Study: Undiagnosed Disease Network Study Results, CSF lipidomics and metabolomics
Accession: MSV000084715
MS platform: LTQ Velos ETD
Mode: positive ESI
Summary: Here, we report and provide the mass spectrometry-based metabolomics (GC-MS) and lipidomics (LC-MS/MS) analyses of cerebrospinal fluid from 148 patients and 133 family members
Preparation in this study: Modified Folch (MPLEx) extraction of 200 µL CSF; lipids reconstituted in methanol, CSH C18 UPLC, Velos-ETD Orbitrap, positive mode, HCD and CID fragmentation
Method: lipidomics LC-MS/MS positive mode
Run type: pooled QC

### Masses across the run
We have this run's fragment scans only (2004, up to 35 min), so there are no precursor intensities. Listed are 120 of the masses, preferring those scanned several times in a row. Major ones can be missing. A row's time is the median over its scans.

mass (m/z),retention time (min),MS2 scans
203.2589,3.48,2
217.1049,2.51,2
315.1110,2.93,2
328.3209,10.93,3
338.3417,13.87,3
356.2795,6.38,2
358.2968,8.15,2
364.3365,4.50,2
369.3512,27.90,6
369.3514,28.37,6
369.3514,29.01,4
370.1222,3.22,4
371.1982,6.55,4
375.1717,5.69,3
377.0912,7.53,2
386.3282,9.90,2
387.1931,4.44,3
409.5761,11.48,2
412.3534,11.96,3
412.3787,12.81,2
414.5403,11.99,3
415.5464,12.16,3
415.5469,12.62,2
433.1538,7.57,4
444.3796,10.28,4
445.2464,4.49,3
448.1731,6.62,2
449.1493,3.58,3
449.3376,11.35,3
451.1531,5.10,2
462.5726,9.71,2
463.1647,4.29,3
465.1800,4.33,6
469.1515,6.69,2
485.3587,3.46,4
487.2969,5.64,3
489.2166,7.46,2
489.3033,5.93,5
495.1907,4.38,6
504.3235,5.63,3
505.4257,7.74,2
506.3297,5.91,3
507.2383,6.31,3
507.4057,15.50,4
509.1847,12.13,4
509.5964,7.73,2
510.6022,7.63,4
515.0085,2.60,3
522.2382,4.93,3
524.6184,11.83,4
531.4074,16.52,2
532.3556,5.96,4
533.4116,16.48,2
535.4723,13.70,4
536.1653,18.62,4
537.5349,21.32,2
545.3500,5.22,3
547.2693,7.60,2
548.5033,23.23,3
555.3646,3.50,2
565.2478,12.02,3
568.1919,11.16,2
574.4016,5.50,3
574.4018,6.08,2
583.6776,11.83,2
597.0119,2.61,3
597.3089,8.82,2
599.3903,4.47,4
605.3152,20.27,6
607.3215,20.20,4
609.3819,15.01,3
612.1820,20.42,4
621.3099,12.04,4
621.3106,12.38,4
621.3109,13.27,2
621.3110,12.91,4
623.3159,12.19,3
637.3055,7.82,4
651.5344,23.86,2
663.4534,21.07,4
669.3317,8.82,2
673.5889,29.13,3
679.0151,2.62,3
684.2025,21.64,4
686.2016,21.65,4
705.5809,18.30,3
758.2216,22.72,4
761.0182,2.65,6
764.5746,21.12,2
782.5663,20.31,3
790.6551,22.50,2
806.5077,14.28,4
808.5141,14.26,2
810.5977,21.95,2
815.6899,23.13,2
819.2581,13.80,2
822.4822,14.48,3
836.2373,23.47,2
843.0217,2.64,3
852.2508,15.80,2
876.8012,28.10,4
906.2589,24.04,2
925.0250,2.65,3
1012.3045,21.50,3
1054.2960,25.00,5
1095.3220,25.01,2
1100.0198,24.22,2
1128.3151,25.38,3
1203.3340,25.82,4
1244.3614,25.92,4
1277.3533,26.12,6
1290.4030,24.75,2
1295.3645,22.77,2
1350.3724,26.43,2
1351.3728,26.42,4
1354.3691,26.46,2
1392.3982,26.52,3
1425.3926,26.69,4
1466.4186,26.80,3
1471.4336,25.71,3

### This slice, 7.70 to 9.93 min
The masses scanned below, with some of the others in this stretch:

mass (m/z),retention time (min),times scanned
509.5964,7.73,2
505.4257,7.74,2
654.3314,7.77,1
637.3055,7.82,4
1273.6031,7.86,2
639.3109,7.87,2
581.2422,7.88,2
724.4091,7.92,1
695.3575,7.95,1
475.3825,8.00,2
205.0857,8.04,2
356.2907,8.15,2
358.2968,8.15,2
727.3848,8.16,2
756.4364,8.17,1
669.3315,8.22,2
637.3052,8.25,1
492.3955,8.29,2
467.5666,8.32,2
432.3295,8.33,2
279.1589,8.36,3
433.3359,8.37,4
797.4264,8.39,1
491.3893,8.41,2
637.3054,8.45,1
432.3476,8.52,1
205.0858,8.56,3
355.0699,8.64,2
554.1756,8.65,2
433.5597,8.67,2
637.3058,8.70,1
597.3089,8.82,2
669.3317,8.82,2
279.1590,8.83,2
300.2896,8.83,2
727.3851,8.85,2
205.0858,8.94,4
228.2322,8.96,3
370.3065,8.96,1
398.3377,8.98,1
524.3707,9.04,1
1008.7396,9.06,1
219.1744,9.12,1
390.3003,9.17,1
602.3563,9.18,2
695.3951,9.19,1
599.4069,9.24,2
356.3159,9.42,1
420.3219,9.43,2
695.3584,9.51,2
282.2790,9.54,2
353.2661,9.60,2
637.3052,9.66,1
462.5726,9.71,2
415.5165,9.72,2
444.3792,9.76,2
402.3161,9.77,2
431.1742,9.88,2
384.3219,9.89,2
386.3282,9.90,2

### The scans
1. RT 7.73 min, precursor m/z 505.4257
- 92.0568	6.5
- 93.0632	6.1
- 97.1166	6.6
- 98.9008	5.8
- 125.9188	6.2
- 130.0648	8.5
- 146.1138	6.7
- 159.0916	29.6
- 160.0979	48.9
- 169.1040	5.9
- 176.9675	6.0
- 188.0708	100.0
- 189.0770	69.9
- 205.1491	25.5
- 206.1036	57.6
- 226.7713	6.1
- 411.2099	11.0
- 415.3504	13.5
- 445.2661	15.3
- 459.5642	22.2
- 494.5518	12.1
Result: Low-mass fragments fit 159.0916 C10H11N2+, 130.0648 C9H8N+. Possible markers: 159.0916 (tryptophan immonium).

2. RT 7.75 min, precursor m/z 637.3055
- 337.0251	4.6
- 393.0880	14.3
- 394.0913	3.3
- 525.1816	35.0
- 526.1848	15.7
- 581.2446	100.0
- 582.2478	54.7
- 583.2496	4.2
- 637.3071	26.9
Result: Tentative composition C33H51O8P2+.
Peak assignments: 525.1816: C25H35O8P2+ (C8H16 lost); 581.2446: C29H43O8P2+ (C4H8 lost); 637.3071: C33H51O8P2+ precursor
Chance of each structure for C33H50O8P2 [M+H]+: CC(C)(C)c1ccc(OP2(=O)OCC3(CO2)COP(=O)(Oc2ccc(C(C)(C)C)cc2C(C)(C)C)OC3)c(C(C)(C)C)c1 (47%); not listed (53%)

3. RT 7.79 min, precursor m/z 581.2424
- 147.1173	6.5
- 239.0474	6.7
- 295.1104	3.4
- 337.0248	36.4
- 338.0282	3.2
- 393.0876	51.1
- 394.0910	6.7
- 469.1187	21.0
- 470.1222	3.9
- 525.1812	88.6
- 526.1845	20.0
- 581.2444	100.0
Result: Precursor loses C4H8 to 525.1812. Low-mass fragments fit 147.1173 C11H15+. Ranked ion formulas (unconfirmed): C30H37N4O6S+ 0.09.

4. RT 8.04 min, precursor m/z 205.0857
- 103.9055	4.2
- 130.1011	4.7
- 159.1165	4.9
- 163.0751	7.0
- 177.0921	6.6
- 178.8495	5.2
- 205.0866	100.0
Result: Tentative composition C12H13O3+.

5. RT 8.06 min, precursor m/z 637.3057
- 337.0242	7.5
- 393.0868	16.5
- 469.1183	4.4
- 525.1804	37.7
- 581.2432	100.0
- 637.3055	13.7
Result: Tentative composition C33H51O8P2+. This ion alone may not settle the call.
Peak assignments: 337.0242: C11H15O8P2+; 393.0868: C15H23O8P2+; 469.1183: C21H27O8P2+ (C12H24 lost); 525.1804: C25H35O8P2+ (C8H16 lost); 581.2432: C29H43O8P2+ (C4H8 lost); 637.3055: C33H51O8P2+ precursor

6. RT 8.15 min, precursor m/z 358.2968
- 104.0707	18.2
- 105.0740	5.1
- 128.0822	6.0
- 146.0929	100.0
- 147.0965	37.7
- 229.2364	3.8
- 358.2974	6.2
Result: Tentative composition C19H38N3O3+. What was isolated is the M+2 isotope of that ion.

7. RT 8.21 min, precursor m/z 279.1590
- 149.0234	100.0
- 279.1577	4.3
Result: C16H23O4+; most likely C16H22O4 as [M+H]+. No structure assigned. Class: Benzene and substituted derivatives.
Peak assignments: 149.0234: C8H5O3+ (C8H18O lost); 279.1577: C16H23O4+ precursor
Chance of each structure for C16H22O4 [M+H]+: Dibutyl phthalate, CCCCOC(=O)c1ccccc1C(=O)OCCCC (30%); Diisobutyl phthalate, CC(C)COC(=O)c1ccccc1C(=O)OCC(C)C (8%); Octyl hydrogen phthalate, CCCCCCCCOC(=O)c1ccccc1C(=O)O (7%); not listed (55%)

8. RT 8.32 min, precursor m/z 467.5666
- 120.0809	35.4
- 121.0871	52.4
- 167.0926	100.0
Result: Low-mass fragments fit 167.0926 C7H11N4O+, 120.0809 C8H10N+. Possible markers: 120.0809 (phenylalanine immonium).

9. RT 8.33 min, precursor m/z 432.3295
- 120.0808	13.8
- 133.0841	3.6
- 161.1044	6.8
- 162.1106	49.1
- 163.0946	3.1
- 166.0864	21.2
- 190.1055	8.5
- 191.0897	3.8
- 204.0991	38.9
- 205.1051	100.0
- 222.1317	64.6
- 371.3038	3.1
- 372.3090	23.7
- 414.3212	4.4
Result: Precursor loses C2H4O2 to 372.3090. Low-mass fragments fit 166.0864 C9H12NO2+, 120.0808 C8H10N+.

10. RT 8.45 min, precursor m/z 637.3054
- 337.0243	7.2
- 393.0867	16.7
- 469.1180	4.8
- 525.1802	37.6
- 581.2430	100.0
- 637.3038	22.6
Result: Precursor loses C4H8 to 581.2430. Ranked ion formulas (unconfirmed): C29H49O15+ 0.75. Top candidate: [M+H]+ of C29H48O15. Assuming C29H49O15+: assigned ions: 581.2430 C25H41O15+, 525.1802 C21H33O15+, 469.1180 C17H25O15+, 393.0867 C11H21O15+.

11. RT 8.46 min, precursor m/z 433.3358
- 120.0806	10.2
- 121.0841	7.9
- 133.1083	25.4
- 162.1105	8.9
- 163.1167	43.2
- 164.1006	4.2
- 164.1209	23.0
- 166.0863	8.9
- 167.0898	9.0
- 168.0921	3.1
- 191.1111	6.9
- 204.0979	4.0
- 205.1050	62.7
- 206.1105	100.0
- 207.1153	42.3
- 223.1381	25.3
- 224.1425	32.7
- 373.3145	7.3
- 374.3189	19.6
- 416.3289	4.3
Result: Low-mass fragments fit 166.0863 C9H12NO2+, 120.0806 C8H10N+.

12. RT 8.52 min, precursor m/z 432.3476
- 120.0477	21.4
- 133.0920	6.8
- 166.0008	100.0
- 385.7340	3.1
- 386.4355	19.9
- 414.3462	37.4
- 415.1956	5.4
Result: Tentative composition C27H46NO3+. A better scan would help confirm this. Much of the strong signal is not assigned to this ion.

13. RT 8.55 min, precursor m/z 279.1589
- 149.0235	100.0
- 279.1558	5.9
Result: C16H23O4+; most likely C16H22O4 as [M+H]+. No structure assigned. Class: Benzene and substituted derivatives.
Peak assignments: 149.0235: C8H5O3+ (C8H18O lost)
Chance of each structure for C16H22O4 [M+H]+: Dibutyl phthalate, CCCCOC(=O)c1ccccc1C(=O)OCCCC (35%); Diisobutyl phthalate, CC(C)COC(=O)c1ccccc1C(=O)OCC(C)C (7%); Octyl hydrogen phthalate, CCCCCCCCOC(=O)c1ccccc1C(=O)O (6%); not listed (52%)

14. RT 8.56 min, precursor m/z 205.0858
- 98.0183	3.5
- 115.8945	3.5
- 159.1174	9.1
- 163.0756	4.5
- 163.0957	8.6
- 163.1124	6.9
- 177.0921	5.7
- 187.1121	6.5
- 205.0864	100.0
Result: Tentative composition C12H13O3+. A better scan would help confirm this.

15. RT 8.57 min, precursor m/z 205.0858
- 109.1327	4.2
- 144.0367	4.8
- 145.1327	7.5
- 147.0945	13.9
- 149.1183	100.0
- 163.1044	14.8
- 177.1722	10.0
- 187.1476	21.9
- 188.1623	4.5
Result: Tentative composition C12H13O3+. A better scan would help confirm this. Much of the strong signal is not assigned to this ion.

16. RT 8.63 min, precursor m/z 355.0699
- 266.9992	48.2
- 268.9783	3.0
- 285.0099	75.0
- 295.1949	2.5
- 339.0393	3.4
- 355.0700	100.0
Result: Reads as siloxane background ion.

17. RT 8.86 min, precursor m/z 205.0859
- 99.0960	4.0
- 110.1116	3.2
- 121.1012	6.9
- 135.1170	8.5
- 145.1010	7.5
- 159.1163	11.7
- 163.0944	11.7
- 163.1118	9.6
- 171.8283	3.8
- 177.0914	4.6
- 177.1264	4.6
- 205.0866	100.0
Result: Tentative composition C12H13O3+. A better scan would help confirm this.

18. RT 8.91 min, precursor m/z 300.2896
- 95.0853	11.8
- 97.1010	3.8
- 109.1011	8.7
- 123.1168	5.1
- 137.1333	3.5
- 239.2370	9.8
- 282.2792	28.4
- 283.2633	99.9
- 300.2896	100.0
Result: Likely Palmitoylethanolamide, CCCCCCCCCCCCCCCC(=O)NCCO or a close isomer (C18H37NO2, [M+H]+). Class: Organonitrogen compounds.
Peak assignments: 95.0853: C7H11+; 109.1011: C8H13+; 123.1168: C9H15+; 239.2370: C16H31O+ (C2H7NO lost); 282.2792: C18H36NO+ (H2O lost); 283.2633: C18H35O2+ (NH3 lost); 300.2896: C18H38NO2+ precursor

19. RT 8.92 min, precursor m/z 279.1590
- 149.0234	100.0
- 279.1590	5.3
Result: C16H23O4+; most likely C16H22O4 as [M+H]+. No structure assigned. Class: Benzene and substituted derivatives.
Peak assignments: 149.0234: C8H5O3+ (C8H18O lost); 279.1590: C16H23O4+ precursor
Chance of each structure for C16H22O4 [M+H]+: Dibutyl phthalate, CCCCOC(=O)c1ccccc1C(=O)OCCCC (30%); Diisobutyl phthalate, CC(C)COC(=O)c1ccccc1C(=O)OCC(C)C (7%); Octyl hydrogen phthalate, CCCCCCCCOC(=O)c1ccccc1C(=O)O (7%); not listed (56%)

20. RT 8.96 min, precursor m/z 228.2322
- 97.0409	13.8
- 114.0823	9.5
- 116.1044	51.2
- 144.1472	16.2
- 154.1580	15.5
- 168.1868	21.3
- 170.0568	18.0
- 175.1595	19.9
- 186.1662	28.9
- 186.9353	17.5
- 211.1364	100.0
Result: Tentative composition C14H30NO+. A better scan would help confirm this.

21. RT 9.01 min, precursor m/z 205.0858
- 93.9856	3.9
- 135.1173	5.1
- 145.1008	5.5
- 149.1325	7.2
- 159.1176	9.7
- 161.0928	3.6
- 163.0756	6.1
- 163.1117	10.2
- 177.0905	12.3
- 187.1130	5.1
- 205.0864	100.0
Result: Tentative composition C12H13O3+. A better scan would help confirm this.

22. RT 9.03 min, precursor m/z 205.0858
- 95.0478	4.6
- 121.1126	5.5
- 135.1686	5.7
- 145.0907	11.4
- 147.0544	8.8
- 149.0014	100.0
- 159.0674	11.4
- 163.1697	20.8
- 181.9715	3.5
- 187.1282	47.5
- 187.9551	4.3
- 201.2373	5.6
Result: Tentative composition C12H13O3+. A better scan would help confirm this. Much of the strong signal is not assigned to this ion.

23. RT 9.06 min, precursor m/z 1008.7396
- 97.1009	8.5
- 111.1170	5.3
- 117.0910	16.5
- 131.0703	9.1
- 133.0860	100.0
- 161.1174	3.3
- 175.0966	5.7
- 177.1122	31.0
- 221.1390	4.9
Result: [M+NH4]+ of C50H102O18; a weak lead is CCCCCCCCCCCCCCCCOCCOCCOCCOCCOCCOCCOCCOCCOCCOCCOCCOCCOCCOCCOCCOCCOCCO or something close to it.
Peak assignments: 97.1009: C7H13+; 111.1170: C8H15+; 117.0910: C6H13O2+; 131.0703: C6H11O3+; 133.0860: C6H13O3+; 175.0966: C8H15O4+; 177.1122: C8H17O4+; 221.1390: C10H21O5+

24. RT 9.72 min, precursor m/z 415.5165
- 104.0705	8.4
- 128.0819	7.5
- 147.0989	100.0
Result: Low-mass fragments fit 128.0819 C5H10N3O+, 104.0705 C4H10NO2+.

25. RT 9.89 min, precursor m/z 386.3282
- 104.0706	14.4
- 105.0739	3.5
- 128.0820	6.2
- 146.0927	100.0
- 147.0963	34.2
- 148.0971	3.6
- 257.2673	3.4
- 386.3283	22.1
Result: Tentative composition C21H42N3O3+. What was isolated is the M+2 isotope of that ion.

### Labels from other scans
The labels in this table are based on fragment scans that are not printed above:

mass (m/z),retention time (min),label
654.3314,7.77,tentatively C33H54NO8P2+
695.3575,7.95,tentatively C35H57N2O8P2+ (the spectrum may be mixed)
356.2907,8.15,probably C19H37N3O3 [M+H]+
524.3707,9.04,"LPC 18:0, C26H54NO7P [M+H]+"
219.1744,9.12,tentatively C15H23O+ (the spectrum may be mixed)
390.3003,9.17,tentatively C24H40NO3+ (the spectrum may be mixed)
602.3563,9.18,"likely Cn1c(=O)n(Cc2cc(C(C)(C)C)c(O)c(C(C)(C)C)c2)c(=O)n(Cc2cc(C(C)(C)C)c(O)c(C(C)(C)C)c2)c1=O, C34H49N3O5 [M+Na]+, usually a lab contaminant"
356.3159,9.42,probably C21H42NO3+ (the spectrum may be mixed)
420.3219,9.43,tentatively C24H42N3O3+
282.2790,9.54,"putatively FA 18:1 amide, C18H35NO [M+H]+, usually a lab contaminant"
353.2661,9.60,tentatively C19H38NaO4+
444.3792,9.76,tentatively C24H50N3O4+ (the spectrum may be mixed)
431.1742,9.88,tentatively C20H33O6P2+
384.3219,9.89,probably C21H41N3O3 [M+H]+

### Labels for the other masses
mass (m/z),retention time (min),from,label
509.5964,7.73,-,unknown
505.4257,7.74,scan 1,unknown
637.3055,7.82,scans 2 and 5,tentatively C33H51O8P2+
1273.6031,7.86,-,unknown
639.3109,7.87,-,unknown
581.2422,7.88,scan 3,unknown
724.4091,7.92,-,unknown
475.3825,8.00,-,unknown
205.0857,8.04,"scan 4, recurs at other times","tentatively C12H13O3+ (perhaps background, or a peak's tail)"
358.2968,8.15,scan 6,perhaps an isotope peak of C19H38N3O3+
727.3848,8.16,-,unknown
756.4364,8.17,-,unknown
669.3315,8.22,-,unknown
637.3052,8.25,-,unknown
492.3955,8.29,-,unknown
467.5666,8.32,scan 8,unknown
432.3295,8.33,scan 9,unknown
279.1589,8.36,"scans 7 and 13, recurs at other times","probably C16H22O4 [M+H]+ (perhaps background, or a peak's tail)"
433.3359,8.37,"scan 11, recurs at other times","unknown (perhaps background, or a peak's tail)"
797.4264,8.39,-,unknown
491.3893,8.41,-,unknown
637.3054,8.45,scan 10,unknown
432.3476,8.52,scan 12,tentatively C27H46NO3+ (the spectrum may be mixed)
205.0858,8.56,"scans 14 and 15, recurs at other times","tentatively C12H13O3+ (perhaps background, or a peak's tail)"
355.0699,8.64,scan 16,probably a siloxane background ion
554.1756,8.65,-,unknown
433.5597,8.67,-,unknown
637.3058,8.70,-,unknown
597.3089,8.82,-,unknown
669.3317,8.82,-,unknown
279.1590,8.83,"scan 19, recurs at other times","probably C16H22O4 [M+H]+ (perhaps background, or a peak's tail)"
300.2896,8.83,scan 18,"likely Palmitoylethanolamide or an isomer, C18H37NO2 [M+H]+"
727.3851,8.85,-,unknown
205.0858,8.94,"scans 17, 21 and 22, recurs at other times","tentatively C12H13O3+ (perhaps background, or a peak's tail)"
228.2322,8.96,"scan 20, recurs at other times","tentatively C14H30NO+ (perhaps background, or a peak's tail)"
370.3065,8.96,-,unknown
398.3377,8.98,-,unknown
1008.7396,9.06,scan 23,"tentatively CCCCCCCCCCCCCCCCOCCOCCOCCOCCOCCOCCOCCOCCOCCOCCOCCOCCOCCOCCOCCOCCOCCO or an isomer, C50H102O18 [M+NH4]+, usually a lab contaminant"
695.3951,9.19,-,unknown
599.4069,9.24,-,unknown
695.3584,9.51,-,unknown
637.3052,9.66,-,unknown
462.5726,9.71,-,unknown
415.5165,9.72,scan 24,unknown
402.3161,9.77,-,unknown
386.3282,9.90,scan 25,perhaps an isotope peak of C21H42N3O3+